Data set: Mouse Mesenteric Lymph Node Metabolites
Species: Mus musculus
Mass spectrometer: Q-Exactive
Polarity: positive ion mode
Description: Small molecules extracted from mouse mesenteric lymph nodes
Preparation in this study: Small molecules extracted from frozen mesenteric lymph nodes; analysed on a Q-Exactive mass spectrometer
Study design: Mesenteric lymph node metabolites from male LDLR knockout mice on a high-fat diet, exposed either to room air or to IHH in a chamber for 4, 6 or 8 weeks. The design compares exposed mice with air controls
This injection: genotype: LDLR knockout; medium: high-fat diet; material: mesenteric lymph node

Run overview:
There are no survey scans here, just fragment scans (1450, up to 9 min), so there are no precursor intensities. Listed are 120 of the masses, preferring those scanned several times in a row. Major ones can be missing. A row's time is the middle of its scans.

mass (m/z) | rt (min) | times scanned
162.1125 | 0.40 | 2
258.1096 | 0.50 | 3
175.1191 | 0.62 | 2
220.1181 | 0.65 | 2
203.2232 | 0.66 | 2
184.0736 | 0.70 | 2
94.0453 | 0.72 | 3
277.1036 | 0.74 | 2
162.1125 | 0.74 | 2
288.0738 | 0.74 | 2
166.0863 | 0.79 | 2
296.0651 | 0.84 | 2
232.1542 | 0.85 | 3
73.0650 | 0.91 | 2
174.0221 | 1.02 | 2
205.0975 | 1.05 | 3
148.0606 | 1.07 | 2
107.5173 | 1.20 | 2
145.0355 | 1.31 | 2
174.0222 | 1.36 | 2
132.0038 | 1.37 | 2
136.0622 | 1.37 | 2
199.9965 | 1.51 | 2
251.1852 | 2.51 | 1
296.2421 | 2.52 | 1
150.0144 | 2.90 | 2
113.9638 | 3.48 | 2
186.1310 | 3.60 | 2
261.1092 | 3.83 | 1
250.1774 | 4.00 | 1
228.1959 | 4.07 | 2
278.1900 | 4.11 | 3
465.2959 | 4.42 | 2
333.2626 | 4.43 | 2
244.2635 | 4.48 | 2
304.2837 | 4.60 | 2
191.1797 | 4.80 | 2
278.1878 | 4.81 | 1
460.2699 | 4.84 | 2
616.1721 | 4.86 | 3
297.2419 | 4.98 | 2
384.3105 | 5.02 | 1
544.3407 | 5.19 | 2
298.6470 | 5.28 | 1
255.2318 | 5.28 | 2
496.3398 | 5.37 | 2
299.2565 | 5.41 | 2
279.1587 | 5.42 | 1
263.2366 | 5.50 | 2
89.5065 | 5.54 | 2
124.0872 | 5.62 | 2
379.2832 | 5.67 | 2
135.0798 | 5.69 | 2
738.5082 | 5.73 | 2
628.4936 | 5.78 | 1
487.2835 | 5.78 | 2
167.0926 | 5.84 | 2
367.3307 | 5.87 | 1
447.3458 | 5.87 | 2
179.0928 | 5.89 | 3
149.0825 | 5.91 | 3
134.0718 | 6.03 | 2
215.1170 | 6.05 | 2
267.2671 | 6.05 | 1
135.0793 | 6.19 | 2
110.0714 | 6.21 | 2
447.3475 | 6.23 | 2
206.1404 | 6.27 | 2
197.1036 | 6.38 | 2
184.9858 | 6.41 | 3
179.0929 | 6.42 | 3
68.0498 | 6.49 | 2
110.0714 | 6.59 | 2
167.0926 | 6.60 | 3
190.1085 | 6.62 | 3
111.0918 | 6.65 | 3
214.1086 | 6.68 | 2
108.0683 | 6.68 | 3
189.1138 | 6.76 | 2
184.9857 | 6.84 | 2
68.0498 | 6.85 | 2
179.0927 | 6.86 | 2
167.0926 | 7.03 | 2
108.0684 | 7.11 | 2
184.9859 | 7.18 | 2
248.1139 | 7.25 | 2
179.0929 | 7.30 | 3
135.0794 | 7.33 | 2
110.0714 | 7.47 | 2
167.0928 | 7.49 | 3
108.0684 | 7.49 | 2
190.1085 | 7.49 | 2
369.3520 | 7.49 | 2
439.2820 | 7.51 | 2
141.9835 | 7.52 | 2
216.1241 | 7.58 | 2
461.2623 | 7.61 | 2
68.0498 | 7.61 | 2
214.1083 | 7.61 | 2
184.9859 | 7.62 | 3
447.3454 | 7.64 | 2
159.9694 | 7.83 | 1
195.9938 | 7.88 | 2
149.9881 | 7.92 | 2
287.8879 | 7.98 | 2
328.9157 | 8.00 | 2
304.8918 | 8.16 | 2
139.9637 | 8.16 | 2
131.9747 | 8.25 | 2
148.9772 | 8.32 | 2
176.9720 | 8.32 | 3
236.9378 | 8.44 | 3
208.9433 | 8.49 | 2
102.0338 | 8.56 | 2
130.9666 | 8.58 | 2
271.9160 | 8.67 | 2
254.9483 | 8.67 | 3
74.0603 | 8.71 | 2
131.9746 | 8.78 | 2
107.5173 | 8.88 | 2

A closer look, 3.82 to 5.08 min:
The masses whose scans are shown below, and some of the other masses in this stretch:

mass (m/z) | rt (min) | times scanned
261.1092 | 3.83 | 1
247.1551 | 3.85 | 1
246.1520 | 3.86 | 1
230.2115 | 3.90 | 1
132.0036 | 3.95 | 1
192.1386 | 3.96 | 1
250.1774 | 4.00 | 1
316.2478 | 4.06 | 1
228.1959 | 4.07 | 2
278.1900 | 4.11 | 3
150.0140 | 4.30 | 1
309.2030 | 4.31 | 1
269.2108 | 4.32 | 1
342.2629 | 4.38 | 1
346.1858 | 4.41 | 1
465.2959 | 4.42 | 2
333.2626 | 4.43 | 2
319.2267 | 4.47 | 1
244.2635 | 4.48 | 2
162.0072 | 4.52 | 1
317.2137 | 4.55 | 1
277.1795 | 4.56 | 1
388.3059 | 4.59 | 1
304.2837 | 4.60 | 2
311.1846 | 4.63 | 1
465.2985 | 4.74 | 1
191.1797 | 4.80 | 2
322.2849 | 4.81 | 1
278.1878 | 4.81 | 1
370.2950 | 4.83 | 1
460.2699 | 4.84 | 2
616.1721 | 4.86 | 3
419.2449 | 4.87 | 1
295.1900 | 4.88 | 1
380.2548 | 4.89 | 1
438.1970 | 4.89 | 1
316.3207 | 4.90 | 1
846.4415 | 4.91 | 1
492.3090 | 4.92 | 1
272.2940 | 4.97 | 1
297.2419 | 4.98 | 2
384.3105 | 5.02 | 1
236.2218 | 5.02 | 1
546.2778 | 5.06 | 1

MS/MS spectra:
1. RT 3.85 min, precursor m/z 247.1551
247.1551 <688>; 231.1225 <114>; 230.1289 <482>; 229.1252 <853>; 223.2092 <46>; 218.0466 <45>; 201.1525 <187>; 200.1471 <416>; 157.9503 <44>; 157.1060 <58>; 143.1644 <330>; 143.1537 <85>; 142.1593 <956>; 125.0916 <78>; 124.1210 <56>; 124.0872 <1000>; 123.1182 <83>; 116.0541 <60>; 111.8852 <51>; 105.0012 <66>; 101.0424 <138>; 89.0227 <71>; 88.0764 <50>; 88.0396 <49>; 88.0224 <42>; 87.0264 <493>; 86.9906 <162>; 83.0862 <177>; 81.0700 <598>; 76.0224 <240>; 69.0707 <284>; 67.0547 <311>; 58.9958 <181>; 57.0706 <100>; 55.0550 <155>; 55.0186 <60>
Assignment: Best ion formula, uncertain: C12H24NO2S+. The selected precursor is its M+1 isotope peak. Confidence 0.89.

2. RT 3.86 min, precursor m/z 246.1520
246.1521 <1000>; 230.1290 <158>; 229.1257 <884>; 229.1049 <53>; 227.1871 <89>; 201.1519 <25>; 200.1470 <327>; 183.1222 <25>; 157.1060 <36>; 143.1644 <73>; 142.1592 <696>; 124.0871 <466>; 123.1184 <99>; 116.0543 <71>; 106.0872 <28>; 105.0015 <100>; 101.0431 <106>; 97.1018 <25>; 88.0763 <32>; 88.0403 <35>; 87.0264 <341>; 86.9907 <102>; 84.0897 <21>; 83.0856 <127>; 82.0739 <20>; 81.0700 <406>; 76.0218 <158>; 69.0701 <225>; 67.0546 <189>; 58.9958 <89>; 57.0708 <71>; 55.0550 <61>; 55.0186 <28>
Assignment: Tentatively 2-octyl-1,3-thiazolidine-4-carboxylic acid, CCCCCCCCC1NC(C(=O)O)CS1 (C12H23NO2S, [M+H]+). Confidence 0.66.
Peaks: 246.1521: C12H24NO2S+ precursor; 229.1257: C12H21O2S+ (NH3 lost); 200.1470: C11H22NS+ (CH2O2 lost); 142.1592: C9H20N+; 105.0015: C3H5O2S+; 101.0431: C5H9S+; 88.0403: C3H6NO2+; 87.0264: C4H7S+; 86.9907: C3H3OS+; 83.0856: C6H11+; 81.0700: C6H9+; 76.0218: C2H6NS+; 69.0701: C5H9+; 67.0546: C5H7+; 58.9958: C2H3S+; 57.0708: C4H9+; 55.0550: C4H7+
Ranked candidates for C12H23NO2S [M+H]+: 2-octyl-1,3-thiazolidine-4-carboxylic acid, CCCCCCCCC1NC(C(=O)O)CS1, p=0.66; 2-heptyl-2-methyl-1,3-thiazolidine-4-carboxylic acid, CCCCCCCC1(C)NC(C(=O)O)CS1, p=0.03; other, p=0.31

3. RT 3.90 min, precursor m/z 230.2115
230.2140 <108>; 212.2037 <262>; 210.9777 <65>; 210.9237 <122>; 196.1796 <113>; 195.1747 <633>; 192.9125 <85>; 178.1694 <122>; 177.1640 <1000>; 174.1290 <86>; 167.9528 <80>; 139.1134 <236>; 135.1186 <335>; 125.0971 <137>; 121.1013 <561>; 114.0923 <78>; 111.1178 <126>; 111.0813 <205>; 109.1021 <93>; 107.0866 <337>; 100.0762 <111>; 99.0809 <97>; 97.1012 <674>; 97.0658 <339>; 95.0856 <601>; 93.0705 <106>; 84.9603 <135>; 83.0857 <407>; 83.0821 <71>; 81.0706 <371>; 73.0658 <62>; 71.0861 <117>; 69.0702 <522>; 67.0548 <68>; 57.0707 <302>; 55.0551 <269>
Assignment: Likely formula C13H27NO2 ([M+H]+, ion C13H28NO2+). Confidence 0.79.
Peaks: 230.2140: C13H28NO2+ precursor; 195.1747: C13H23O+ (H2O + NH3 lost); 177.1640: C13H21+ (2 H2O + NH3 lost); 125.0971: C8H13O+; 121.1013: C9H13+; 114.0923: C6H12NO+; 111.1178: C8H15+; 111.0813: C7H11O+; 109.1021: C8H13+; 107.0866: C8H11+; 100.0762: C5H10NO+; 99.0809: C6H11O+; 97.1012: C7H13+; 97.0658: C6H9O+; 95.0856: C7H11+; 93.0705: C7H9+; 83.0857: C6H11+; 81.0706: C6H9+; 73.0658: C4H9O+; 71.0861: C5H11+; 69.0702: C5H9+; 67.0548: C5H7+; 57.0707: C4H9+; 55.0551: C4H7+
Ranked candidates for C13H27NO2 [M+H]+: NC(=O)CCCCCCCCCCCCO (in silico), p=0.07; 13-amino-tridecanoic acid, NCCCCCCCCCCCCC(=O)O, p=0.05; 12-aminotridecanoic acid, CC(N)CCCCCCCCCCC(=O)O, p=0.05; other, p=0.83

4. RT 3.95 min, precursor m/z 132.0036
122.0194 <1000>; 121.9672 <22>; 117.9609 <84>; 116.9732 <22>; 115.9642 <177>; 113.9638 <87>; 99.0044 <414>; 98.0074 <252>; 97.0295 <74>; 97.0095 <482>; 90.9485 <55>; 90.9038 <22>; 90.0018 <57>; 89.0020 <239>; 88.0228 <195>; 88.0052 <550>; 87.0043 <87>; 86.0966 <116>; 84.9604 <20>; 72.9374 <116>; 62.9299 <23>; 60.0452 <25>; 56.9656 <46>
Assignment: Unknown.

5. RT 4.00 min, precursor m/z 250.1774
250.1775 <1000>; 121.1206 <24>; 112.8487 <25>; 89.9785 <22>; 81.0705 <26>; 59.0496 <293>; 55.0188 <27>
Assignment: Tentatively 13-aminotridec-8-enoic acid, NCCCCC=CCCCCCCC(=O)O or a related isomer (C13H25NO2, [M+Na]+). This ion alone may not settle the call. Confidence 0.62.
Peaks: 250.1775: C13H25NNaO2+ precursor; 81.0705: C6H9+; 59.0496: C3H7O+; 55.0188: C3H3O+

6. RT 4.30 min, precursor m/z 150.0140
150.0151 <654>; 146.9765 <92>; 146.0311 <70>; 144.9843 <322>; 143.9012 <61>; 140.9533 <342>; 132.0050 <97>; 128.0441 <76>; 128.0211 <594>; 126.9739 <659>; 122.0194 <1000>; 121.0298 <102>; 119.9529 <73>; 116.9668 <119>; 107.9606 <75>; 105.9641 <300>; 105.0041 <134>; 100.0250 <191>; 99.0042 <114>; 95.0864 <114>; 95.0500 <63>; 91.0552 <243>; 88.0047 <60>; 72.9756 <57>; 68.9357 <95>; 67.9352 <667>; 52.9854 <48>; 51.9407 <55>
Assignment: Mass differences fit CO to 122.0194.

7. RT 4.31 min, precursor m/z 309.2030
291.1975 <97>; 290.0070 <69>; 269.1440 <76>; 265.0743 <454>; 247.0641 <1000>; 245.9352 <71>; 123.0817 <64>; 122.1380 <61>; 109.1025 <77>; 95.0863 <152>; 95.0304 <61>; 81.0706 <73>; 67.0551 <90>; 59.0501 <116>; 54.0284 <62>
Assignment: Low-mass fragments fit 95.0863 C7H11+, 81.0706 C6H9+, 67.0551 C5H7+, 59.0501 C3H7O+.

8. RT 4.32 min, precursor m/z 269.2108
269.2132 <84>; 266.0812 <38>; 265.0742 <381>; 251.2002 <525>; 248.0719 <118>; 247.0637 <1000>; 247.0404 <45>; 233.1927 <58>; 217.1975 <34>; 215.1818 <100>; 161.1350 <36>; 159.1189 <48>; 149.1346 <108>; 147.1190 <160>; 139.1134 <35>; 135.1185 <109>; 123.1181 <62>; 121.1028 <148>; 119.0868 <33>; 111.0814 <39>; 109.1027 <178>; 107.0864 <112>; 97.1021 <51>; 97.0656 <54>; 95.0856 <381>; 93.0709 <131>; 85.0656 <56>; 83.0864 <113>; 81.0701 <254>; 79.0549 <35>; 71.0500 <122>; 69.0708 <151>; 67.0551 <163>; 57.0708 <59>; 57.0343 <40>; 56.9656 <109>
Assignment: Best ion formula, uncertain: C16H29O3+. Much of the strong signal is not assigned to this ion.

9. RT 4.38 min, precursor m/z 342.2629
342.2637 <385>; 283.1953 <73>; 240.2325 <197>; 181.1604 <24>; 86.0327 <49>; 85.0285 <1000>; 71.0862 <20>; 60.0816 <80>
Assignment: Best ion formula, uncertain: C19H36NO4+. Confidence 0.80.
Peaks: 342.2637: C19H36NO4+ precursor; 240.2325: C15H30NO+; 85.0285: C4H5O2+; 60.0816: C3H10N+

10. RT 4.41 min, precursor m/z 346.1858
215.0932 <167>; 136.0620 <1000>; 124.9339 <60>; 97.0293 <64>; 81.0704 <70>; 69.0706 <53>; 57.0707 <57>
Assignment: Low-mass fragments fit 97.0293 C5H5O2+, 81.0704 C6H9+, 69.0706 C5H9+, 57.0707 C4H9+.

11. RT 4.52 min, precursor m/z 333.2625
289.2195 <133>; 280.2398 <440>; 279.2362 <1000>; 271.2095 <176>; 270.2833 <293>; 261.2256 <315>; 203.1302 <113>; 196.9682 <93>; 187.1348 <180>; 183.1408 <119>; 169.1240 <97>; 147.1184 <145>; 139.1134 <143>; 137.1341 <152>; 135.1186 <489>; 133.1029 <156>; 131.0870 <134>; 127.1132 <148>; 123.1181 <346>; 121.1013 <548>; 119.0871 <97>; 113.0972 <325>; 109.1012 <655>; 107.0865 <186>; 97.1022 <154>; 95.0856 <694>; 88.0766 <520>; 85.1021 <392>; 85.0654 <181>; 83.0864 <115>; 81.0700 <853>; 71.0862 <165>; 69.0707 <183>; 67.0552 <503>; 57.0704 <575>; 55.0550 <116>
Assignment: The ion is C18H37O5+. Confidence 1.00.
Peaks: 121.1013: C9H13+; 113.0972: C7H13O+; 109.1012: C8H13+; 107.0865: C8H11+; 97.1022: C7H13+; 95.0856: C7H11+; 85.1021: C6H13+; 85.0654: C5H9O+; 83.0864: C6H11+; 81.0700: C6H9+; 71.0862: C5H11+; 69.0707: C5H9+; 67.0552: C5H7+; 57.0704: C4H9+; 55.0550: C4H7+

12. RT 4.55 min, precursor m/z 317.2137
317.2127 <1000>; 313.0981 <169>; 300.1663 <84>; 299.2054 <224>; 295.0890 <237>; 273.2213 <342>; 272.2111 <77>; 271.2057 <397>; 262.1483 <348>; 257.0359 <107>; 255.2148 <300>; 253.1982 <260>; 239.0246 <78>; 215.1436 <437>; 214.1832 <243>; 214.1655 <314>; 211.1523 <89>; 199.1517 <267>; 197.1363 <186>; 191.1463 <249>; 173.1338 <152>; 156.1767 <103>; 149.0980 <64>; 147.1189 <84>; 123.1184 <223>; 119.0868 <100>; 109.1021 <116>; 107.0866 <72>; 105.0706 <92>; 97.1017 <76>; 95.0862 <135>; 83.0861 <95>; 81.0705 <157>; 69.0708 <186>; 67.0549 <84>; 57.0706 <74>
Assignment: Best ion formula, uncertain: C20H29O3+. A better scan would help confirm this.

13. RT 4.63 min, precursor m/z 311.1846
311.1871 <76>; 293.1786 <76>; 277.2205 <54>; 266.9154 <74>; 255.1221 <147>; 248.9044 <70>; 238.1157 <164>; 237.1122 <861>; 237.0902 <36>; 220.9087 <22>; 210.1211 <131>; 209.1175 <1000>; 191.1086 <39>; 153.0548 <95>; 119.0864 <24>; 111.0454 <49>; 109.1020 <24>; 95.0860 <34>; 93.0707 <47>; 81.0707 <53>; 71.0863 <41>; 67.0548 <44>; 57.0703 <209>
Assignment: Likely formula C17H26O5 ([M+H]+, ion C17H27O5+). Confidence 0.79.
Peaks: 311.1871: C17H27O5+ precursor; 255.1221: C13H19O5+ (C4H8 lost); 237.1122: C13H17O4+ (C4H10O lost); 209.1175: C12H17O3+; 153.0548: C8H9O3+; 93.0707: C7H9+; 81.0707: C6H9+; 71.0863: C5H11+; 67.0548: C5H7+; 57.0703: C4H9+

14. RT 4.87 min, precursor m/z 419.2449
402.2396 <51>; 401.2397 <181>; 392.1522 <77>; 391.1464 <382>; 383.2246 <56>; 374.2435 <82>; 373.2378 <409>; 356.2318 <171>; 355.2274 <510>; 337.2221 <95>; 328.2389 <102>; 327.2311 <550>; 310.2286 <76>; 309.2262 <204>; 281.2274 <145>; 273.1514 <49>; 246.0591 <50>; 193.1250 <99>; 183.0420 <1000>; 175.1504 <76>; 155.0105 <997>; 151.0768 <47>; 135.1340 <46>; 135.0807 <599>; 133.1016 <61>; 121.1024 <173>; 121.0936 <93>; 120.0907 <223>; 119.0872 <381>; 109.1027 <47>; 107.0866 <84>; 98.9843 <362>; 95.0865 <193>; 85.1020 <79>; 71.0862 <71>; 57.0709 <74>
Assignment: Best ion formula, uncertain: C24H35O6+. Much of the strong signal is not assigned to this ion.

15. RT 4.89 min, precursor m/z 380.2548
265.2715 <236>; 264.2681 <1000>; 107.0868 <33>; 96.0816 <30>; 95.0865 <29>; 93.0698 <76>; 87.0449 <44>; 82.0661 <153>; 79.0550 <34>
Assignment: Likely the lipid SPBP 18:1;O2 (C18H38NO5P, [M+H]+).

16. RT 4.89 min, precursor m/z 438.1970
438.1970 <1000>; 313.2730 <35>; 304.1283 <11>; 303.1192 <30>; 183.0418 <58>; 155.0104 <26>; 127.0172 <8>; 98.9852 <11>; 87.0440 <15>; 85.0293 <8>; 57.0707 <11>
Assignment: Low-mass fragments fit 87.0440 C4H7O2+, 85.0293 C4H5O2+, 57.0707 C4H9+.

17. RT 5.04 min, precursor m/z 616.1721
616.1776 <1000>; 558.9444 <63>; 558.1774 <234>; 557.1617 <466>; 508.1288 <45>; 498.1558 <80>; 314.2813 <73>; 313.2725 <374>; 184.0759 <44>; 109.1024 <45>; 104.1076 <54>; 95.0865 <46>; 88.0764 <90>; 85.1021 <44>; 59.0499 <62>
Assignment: Low-mass fragments fit 104.1076 C5H14NO+, 95.0865 C7H11+, 88.0764 C4H10NO+, 85.1021 C6H13+, 59.0499 C3H7O+.

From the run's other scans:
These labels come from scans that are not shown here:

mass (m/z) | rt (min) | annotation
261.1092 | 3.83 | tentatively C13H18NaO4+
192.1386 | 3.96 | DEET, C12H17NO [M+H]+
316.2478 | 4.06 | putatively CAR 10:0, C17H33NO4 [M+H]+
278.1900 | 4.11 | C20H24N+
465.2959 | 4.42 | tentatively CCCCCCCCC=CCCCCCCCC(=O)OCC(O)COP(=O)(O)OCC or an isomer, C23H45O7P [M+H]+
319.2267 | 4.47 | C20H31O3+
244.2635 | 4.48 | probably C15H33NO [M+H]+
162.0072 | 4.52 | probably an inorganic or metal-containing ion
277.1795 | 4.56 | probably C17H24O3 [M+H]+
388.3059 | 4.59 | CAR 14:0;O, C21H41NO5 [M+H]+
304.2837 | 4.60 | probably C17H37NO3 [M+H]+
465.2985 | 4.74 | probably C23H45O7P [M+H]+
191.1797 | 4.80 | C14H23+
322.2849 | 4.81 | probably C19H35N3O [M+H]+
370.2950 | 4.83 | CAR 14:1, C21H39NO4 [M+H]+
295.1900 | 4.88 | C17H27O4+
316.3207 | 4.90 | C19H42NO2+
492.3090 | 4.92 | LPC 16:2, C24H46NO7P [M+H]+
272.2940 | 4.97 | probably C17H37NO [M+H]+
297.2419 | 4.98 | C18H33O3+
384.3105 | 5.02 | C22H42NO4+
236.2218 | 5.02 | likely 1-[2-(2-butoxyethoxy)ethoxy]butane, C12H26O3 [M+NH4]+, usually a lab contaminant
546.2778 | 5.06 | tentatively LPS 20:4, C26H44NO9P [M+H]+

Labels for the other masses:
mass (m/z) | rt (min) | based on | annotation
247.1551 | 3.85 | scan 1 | perhaps an isotope peak of C12H24NO2S+
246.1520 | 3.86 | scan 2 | tentatively 2-octyl-1,3-thiazolidine-4-carboxylic acid, C12H23NO2S [M+H]+
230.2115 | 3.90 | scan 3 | probably C13H27NO2 [M+H]+
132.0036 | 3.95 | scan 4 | no label
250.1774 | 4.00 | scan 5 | tentatively 13-aminotridec-8-enoic acid or an isomer, C13H25NO2 [M+Na]+
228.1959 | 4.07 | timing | probably [M+H]+ of the molecule that gives 250.1774 (tentatively 13-aminotridec-8-enoic acid or an isomer)
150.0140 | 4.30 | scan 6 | no label
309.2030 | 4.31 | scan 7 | no label
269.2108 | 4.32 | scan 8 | tentatively C16H29O3+ (the spectrum may be mixed)
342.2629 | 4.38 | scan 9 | tentatively C19H36NO4+
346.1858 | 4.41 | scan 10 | no label
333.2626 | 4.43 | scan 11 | C18H37O5+
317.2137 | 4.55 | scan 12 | tentatively C20H29O3+
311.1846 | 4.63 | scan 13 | probably C17H26O5 [M+H]+
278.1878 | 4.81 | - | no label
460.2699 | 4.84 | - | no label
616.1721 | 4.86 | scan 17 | no label
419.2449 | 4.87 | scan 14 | tentatively C24H35O6+ (the spectrum may be mixed)
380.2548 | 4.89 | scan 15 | likely SPBP 18:1;O2, C18H38NO5P [M+H]+
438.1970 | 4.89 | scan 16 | no label
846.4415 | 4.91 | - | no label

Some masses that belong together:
- At 4.00 min, 2 masses probably come from one molecule, tentatively 13-aminotridec-8-enoic acid or an isomer (C13H25NO2): 250.1774 [M+Na]+ and 228.1959 [M+H]+.